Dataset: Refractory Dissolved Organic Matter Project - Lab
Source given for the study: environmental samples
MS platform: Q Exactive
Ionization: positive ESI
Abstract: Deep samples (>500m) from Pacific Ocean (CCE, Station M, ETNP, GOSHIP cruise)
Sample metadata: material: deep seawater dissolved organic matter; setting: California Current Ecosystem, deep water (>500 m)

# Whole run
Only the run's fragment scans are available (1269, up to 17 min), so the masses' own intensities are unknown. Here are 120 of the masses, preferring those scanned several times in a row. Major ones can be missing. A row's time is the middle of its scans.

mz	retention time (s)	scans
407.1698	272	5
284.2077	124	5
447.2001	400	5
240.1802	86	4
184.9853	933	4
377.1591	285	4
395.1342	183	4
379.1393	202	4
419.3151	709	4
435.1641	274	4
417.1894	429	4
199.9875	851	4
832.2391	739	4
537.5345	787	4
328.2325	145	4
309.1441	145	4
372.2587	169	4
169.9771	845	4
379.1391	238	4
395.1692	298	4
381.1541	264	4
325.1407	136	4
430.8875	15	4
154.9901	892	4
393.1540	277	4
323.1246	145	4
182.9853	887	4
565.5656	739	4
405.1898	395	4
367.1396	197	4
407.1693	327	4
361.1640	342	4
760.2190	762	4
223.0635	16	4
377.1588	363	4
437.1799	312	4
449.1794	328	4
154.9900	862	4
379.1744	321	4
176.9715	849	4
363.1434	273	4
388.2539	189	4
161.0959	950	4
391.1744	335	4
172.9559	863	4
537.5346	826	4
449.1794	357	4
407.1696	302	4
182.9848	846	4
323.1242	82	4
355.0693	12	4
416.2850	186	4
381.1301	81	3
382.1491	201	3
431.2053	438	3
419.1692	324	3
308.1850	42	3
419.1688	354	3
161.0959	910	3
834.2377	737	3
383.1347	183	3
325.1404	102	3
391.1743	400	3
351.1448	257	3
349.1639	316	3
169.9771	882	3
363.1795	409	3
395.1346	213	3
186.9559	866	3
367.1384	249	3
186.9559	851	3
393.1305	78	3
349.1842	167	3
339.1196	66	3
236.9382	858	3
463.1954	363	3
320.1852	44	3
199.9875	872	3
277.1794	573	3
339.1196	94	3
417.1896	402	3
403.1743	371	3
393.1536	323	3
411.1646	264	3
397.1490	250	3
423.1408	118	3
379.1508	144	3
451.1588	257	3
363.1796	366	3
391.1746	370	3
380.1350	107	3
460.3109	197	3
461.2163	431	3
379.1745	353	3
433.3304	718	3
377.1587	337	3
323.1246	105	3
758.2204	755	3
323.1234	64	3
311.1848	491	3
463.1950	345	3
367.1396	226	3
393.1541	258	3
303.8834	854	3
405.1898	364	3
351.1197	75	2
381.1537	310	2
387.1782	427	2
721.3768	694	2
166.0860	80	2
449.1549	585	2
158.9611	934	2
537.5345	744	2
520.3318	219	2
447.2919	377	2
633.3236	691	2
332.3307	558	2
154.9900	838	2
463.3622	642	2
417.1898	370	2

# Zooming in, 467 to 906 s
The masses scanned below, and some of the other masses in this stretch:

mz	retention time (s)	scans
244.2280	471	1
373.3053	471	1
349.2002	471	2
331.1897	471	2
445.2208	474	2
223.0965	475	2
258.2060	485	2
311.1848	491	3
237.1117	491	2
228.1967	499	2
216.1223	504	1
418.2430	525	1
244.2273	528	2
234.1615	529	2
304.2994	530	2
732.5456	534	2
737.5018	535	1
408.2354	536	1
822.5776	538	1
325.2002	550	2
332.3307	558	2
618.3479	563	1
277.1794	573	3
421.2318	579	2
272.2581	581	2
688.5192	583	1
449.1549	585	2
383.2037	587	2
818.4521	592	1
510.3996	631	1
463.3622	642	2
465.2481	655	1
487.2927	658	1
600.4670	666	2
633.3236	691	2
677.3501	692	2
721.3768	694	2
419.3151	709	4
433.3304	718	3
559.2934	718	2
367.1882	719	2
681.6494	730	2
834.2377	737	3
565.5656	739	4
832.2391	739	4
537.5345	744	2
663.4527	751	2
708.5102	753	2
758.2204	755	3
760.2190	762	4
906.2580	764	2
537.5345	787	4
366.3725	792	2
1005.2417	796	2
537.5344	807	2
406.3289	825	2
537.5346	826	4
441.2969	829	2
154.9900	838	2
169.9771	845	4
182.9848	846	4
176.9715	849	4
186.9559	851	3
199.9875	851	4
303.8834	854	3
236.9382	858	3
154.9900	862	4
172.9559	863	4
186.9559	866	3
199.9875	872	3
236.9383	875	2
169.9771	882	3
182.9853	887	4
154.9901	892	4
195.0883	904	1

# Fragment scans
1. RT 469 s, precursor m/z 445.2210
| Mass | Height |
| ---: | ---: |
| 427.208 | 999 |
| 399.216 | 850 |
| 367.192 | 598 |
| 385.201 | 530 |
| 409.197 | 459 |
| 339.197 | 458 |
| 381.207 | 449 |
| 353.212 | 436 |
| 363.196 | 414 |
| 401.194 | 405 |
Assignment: Mass differences fit H2O to 427.208, CH2O2 to 399.216. No confident formula. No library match.

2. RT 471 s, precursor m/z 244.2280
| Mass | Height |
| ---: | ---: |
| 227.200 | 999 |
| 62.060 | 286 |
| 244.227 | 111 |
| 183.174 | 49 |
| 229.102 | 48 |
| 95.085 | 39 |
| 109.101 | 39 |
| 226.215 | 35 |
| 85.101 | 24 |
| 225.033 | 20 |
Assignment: Mass differences fit NH3 to 227.200. By mass alone: 62.060 C2H8NO+. No confident formula. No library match.

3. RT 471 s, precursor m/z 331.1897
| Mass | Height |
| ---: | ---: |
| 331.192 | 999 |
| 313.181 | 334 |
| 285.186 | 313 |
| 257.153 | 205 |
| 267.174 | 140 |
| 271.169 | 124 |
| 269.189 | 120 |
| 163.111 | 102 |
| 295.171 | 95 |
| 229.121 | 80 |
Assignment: Mass differences fit C2H4O2 to 271.169, CH2O2 + H2O to 267.174. By mass alone: 163.111 C11H15O+. No confident formula. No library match.

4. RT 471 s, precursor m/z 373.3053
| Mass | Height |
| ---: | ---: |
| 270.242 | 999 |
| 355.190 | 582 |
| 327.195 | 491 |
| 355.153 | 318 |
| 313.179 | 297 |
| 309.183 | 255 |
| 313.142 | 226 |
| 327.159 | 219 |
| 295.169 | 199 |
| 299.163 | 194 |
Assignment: Best ion formula, uncertain: C20H41N2O4+. The call may need more than this one scan.

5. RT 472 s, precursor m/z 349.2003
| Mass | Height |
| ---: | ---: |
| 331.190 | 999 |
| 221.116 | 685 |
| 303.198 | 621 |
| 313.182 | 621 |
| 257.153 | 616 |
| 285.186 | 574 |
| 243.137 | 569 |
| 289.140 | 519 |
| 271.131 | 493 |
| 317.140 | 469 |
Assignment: No confident formula. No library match.

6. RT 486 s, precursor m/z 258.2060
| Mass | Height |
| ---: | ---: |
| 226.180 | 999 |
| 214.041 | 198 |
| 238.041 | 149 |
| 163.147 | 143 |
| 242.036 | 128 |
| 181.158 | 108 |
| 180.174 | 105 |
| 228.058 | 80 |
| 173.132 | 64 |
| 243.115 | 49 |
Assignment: Ion C14H28NO3+, likely [M+H]+ of C14H27NO3; structure open. Class: Fatty Acyls.
Chance of each structure for C14H27NO3 [M+H]+:
  COC(=O)CCCCCCCCCCCC(N)=O (in silico) (8%)
  14-amino-14-oxotetradecanoic acid, NC(=O)CCCCCCCCCCCCC(=O)O (in silico) (3%)
  none of these (89%)
Peaks:
  226.180 = C13H24NO2+
  181.158 = C12H21O+
  180.174 = C12H22N+
  173.132 = C13H17+
  163.147 = C12H19+

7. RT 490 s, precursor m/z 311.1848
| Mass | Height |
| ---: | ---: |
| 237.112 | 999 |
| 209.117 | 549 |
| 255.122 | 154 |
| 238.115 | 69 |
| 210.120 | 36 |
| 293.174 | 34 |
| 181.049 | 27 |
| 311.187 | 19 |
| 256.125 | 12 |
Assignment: Ion C17H27O5+, likely [M+H]+ of C17H26O5; structure open.
Peaks:
  311.187 = precursor
  255.122 = C13H19O5+
  237.112 = C13H17O4+
  209.117 = C12H17O3+

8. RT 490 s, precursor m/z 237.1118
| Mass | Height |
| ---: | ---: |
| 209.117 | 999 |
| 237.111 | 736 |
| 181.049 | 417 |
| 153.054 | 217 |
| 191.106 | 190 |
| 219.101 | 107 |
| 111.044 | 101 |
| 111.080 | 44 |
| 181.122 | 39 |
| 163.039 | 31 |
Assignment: Composition C13H17O4+; not identified further.
Peaks:
  237.111 = precursor
  219.101 = C13H15O3+
  209.117 = C12H17O3+
  191.106 = C12H15O2+
  181.049 = C9H9O4+
  153.054 = C8H9O3+
  111.080 = C7H11O+
  111.044 = C6H7O2+

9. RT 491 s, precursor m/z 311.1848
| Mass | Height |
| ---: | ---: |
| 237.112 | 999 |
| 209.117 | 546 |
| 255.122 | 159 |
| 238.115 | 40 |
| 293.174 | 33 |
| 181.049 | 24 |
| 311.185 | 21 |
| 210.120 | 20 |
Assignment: Ion C17H27O5+, likely [M+H]+ of C17H26O5; structure open.
Peaks:
  311.185 = precursor
  255.122 = C13H19O5+
  237.112 = C13H17O4+
  209.117 = C12H17O3+

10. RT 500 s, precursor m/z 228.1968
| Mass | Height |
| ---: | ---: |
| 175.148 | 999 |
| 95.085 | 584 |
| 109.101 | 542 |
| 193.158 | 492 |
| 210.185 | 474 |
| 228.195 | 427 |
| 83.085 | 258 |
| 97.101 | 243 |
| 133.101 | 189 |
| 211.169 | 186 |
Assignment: Mass differences fit NH3 to 211.169, H2O to 210.185, H2O + NH3 to 193.158. By mass alone: 109.101 C8H13+, 97.101 C7H13+, 95.085 C7H11+, 83.085 C6H11+. No confident formula. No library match.

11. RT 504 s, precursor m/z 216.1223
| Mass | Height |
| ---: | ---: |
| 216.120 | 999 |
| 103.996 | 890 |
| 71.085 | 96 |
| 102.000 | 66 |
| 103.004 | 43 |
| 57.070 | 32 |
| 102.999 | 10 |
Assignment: Best ion formula, uncertain: C11H20NOS+. What was isolated is the M+2 isotope of that ion.

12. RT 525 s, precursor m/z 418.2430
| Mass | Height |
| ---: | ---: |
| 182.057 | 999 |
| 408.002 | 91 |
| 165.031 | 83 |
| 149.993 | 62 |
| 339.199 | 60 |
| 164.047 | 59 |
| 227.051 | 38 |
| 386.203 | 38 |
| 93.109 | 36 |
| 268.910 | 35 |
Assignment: Best ion formula, uncertain: C20H36NO8+. This ion alone may not settle the call.
Peaks:
  339.199 = C15H31O8+
  182.057 = C9H10O4+•

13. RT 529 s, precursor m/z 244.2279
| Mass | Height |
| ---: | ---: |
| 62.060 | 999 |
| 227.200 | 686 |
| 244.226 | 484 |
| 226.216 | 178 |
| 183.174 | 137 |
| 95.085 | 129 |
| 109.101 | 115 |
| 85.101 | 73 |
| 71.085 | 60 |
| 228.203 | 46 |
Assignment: Level 3: NAE 12:0 | C14H29NO2 | [M+H]+.
Peaks:
  244.226 = precursor
  227.200 = C14H27O2+
  226.216 = C14H28NO+
  183.174 = C12H23O+
  109.101 = C8H13+
  95.085 = C7H11+
  85.101 = C6H13+
  71.085 = C5H11+
  62.060 = C2H8NO+

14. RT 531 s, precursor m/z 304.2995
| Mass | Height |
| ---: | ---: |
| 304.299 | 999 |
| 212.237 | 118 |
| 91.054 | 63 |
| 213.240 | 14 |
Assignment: [M]+ of C21H38N: Benzododecinium, CCCCCCCCCCCC[N+](C)(C)Cc1ccccc1, or an isomer much like it. Class: Benzene and substituted derivatives.
Peaks:
  304.299 = precursor
  212.237 = C14H30N+
  91.054 = C7H7+

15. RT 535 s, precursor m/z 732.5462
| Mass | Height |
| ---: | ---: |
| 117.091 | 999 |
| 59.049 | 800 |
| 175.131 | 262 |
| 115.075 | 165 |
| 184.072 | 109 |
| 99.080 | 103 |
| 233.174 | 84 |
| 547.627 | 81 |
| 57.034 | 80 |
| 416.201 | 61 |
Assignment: [M+NH4]+ of C36H74O13: PPG (12), CC(O)COC(C)COC(C)COC(C)COC(C)COC(C)COC(C)COC(C)COC(C)COC(C)COC(C)COC(C)CO. Class: Organooxygen compounds.
Chance of each structure for C36H74O13 [M+NH4]+:
  PPG (12), CC(O)COC(C)COC(C)COC(C)COC(C)COC(C)COC(C)COC(C)COC(C)COC(C)COC(C)COC(C)CO (91%)
  none of these (9%)
Peaks:
  233.174 = C12H25O4+
  175.131 = C9H19O3+
  117.091 = C6H13O2+
  115.075 = C6H11O2+
  99.080 = C6H11O+
  59.049 = C3H7O+
  57.034 = C3H5O+

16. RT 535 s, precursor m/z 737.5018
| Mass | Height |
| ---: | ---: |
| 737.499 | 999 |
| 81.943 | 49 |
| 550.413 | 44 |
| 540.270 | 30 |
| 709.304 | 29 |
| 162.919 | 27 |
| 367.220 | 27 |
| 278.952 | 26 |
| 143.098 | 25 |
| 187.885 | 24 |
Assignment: Comes out with scan 15, and the two masses fit one molecule, C36H74O13, as [M+NH4]+ there and [M+Na]+ here. The ion is then C36H74NaO13+.

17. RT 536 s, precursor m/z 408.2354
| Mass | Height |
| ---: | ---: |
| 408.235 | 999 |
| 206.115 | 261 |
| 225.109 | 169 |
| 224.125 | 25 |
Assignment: Best ion formula, uncertain: C20H35NNaO6+.
Peaks:
  408.235 = precursor
  225.109 = C10H18NaO4+
  224.125 = C10H19NNaO3+
  206.115 = C10H17NNaO2+

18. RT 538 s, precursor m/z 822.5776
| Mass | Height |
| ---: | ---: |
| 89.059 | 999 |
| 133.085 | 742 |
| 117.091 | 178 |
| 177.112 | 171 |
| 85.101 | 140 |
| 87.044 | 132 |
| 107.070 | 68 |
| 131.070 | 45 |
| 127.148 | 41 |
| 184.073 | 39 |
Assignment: Ion C39H84NO16+, likely [M+NH4]+ of C39H80O16; structure open.
Chance of each structure for C39H80O16 [M+NH4]+:
  CCCCCCCCCOCCOCCOCCOCCOCCOCCOCCOCCOCCOCCOCCOCCOCCOCCOCCO (34%)
  CCCCCCC(C)COCCOCCOCCOCCOCCOCCOCCOCCOCCOCCOCCOCCOCCOCCOCCO (in silico) (3%)
  none of these (63%)
Peaks:
  177.112 = C8H17O4+
  133.085 = C6H13O3+
  131.070 = C6H11O3+
  127.148 = C9H19+
  117.091 = C6H13O2+
  107.070 = C4H11O3+
  89.059 = C4H9O2+
  87.044 = C4H7O2+
  85.101 = C6H13+

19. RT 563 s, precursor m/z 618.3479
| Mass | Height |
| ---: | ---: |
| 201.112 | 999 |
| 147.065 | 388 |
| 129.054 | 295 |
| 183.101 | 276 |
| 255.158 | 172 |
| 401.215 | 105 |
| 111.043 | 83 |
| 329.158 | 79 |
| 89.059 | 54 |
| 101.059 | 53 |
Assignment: Likely (AA-BD)3 cyclic, O=C1CCCCC(=O)OCCCCOC(=O)CCCCC(=O)OCCCCOC(=O)CCCCC(=O)OCCCCO1 (C30H48O12, [M+NH4]+).
Chance of each structure for C30H48O12 [M+NH4]+:
  (AA-BD)3 cyclic, O=C1CCCCC(=O)OCCCCOC(=O)CCCCC(=O)OCCCCOC(=O)CCCCC(=O)OCCCCO1 (81%)
  none of these (19%)
Peaks:
  401.215 = C20H33O8+
  329.158 = C16H25O7+
  255.158 = C14H23O4+
  201.112 = C10H17O4+
  183.101 = C10H15O3+
  147.065 = C6H11O4+
  129.054 = C6H9O3+
  111.043 = C6H7O2+
  101.059 = C5H9O2+
  89.059 = C4H9O2+

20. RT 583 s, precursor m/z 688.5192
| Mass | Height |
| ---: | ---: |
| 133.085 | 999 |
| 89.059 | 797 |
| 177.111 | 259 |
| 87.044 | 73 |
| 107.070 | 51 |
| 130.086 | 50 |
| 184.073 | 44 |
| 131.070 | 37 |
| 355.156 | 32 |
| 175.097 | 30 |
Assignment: Ion C34H74NO12+, likely [M+NH4]+ of C34H70O12; structure open.
Chance of each structure for C34H70O12 [M+NH4]+:
  CCCCCCCCCCCCOCCOCCOCCOCCOCCOCCOCCOCCOCCOCCOCCO (36%)
  CCCCCCCCCCC(C)OCCOCCOCCOCCOCCOCCOCCOCCOCCOCCOCCO (in silico) (4%)
  none of these (60%)
Peaks:
  177.111 = C8H17O4+
  133.085 = C6H13O3+
  107.070 = C4H11O3+
  89.059 = C4H9O2+
  87.044 = C4H7O2+

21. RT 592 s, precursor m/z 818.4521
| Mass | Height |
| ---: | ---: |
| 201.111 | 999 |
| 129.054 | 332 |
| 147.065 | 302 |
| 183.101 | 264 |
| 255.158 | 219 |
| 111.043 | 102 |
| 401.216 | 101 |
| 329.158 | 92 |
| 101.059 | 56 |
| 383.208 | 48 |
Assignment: [M+NH4]+ of C40H64O16; best candidate, uncertain: O=C1CCCCC(=O)OCCCCOC(=O)CCCCC(=O)OCCCCOC(=O)CCCCC(=O)OCCCCOC(=O)CCCCC(=O)OCCCCO1.
Chance of each structure for C40H64O16 [M+NH4]+:
  O=C1CCCCC(=O)OCCCCOC(=O)CCCCC(=O)OCCCCOC(=O)CCCCC(=O)OCCCCOC(=O)CCCCC(=O)OCCCCO1 (60%)
  none of these (40%)
Peaks:
  401.216 = C20H33O8+
  329.158 = C16H25O7+
  255.158 = C14H23O4+
  201.111 = C10H17O4+
  183.101 = C10H15O3+
  147.065 = C6H11O4+
  129.054 = C6H9O3+
  111.043 = C6H7O2+
  101.059 = C5H9O2+

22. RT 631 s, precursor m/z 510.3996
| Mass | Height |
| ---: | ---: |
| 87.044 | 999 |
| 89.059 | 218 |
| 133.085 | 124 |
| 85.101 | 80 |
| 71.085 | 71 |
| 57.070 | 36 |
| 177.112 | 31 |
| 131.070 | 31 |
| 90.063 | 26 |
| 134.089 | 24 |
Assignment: Formula candidates: C26H56NO8+, score 0.87. Top candidate: [M+NH4]+ of C26H52O8. Under C26H56NO8+: fragment formulas: 133.085 C6H13O3+, 89.059 C4H9O2+, 87.044 C4H7O2+, 85.101 C6H13+, 71.085 C5H11+. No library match.

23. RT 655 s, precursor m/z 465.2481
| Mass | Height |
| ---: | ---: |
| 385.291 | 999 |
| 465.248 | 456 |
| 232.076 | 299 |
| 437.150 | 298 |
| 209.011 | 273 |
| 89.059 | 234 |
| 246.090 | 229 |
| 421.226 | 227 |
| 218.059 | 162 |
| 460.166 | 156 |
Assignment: Mass differences fit SO3 to 385.291. By mass alone: 89.059 C4H9O2+. No confident formula. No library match.

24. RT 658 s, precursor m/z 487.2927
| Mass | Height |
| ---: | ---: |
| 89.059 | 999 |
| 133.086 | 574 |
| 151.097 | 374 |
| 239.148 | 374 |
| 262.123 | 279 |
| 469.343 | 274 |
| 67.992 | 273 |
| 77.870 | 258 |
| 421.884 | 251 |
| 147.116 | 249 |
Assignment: By mass alone: 147.116 C11H15+, 133.086 C6H13O3+, 89.059 C4H9O2+. No confident formula. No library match.

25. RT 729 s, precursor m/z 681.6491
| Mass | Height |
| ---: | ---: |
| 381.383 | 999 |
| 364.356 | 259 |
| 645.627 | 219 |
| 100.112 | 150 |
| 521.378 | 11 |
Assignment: Tentatively CCCCCCC(O)CCCCCCCCCCC(=O)NCCCCCCNC(=O)CCCCCCCCCCC(O)CCCCCC or a related isomer (C42H84N2O4, [M+H]+). Class: Fatty Acyls.
Peaks:
  645.627 = C42H81N2O2+
  381.383 = C24H49N2O+
  364.356 = C24H46NO+
  100.112 = C6H14N+

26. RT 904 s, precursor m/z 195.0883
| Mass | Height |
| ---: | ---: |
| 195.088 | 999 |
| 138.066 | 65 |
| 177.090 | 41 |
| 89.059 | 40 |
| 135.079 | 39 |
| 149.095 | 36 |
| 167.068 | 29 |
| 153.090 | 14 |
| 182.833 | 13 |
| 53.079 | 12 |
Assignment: By mass alone: 149.095 C10H13O+, 135.079 C9H11O+, 89.059 C4H9O2+. No confident formula. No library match.

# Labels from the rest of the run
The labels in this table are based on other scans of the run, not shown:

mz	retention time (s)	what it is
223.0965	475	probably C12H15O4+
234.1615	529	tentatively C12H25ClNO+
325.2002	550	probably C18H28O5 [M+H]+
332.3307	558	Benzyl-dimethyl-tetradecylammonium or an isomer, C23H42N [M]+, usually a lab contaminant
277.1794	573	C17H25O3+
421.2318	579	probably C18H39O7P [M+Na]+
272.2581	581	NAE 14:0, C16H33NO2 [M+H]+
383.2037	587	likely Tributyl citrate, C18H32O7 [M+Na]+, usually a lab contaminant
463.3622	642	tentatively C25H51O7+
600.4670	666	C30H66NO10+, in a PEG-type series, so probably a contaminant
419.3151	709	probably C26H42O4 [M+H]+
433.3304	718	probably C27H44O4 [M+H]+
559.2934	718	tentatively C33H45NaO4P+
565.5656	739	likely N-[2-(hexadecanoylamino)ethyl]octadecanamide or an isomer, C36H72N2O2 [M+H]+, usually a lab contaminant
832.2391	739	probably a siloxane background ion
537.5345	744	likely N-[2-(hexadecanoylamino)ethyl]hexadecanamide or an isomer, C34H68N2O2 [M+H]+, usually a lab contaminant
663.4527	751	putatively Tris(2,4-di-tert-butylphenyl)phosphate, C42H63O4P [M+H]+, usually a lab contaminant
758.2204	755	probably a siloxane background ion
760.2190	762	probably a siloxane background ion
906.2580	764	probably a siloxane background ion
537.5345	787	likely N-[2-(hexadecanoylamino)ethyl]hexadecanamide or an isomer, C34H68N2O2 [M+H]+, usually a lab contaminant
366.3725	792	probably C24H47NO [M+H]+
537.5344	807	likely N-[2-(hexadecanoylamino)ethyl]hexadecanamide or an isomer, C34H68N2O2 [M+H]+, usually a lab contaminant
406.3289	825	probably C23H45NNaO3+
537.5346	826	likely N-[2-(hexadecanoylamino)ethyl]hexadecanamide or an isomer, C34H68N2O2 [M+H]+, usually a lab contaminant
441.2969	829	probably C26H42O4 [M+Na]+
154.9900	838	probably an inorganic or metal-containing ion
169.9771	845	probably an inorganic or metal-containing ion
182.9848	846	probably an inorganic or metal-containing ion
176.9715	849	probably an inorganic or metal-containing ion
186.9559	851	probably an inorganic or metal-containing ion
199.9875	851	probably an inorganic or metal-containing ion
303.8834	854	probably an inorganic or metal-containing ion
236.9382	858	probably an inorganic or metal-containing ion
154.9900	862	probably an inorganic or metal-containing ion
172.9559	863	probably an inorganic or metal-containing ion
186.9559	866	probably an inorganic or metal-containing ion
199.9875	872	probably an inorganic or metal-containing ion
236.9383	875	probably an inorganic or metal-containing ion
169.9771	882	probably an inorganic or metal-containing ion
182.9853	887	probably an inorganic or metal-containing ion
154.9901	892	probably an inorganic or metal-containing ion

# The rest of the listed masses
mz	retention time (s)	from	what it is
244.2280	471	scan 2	not assigned
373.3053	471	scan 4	tentatively C20H41N2O4+
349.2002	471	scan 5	not assigned
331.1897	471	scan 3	not assigned
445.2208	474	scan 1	not assigned
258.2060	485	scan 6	probably C14H27NO3 [M+H]+
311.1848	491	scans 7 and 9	probably C17H26O5 [M+H]+
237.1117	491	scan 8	C13H17O4+
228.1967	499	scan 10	not assigned
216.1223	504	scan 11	perhaps an isotope peak of C11H20NOS+
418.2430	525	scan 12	tentatively C20H36NO8+
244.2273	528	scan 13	NAE 12:0, C14H29NO2 [M+H]+
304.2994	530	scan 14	Benzododecinium or an isomer, C21H38N [M]+, usually a lab contaminant
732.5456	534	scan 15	PPG (12), C36H74O13 [M+NH4]+, usually a lab contaminant
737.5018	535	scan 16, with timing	probably [M+Na]+ of the molecule that gives 732.5456 (PPG (12)), usually a lab contaminant
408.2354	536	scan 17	tentatively C20H35NNaO6+
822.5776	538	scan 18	probably C39H80O16 [M+NH4]+
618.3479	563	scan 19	likely (AA-BD)3 cyclic, C30H48O12 [M+NH4]+, usually a lab contaminant
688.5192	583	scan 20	probably C34H70O12 [M+NH4]+, in a PEG-type series, so probably a contaminant
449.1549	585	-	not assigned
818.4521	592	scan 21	tentatively O=C1CCCCC(=O)OCCCCOC(=O)CCCCC(=O)OCCCCOC(=O)CCCCC(=O)OCCCCOC(=O)CCCCC(=O)OCCCCO1, C40H64O16 [M+NH4]+, usually a lab contaminant
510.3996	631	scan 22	not assigned
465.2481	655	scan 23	not assigned
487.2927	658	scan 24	not assigned
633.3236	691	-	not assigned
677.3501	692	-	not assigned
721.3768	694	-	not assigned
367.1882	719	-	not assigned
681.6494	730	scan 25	tentatively CCCCCCC(O)CCCCCCCCCCC(=O)NCCCCCCNC(=O)CCCCCCCCCCC(O)CCCCCC or an isomer, C42H84N2O4 [M+H]+, usually a lab contaminant
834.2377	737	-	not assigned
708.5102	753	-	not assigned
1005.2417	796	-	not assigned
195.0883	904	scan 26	not assigned

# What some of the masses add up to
- At 534 s, 2 masses probably come from one molecule, PPG (12) (C36H74O13), usually a lab contaminant: 732.5456 [M+NH4]+ and 737.5018 [M+Na]+.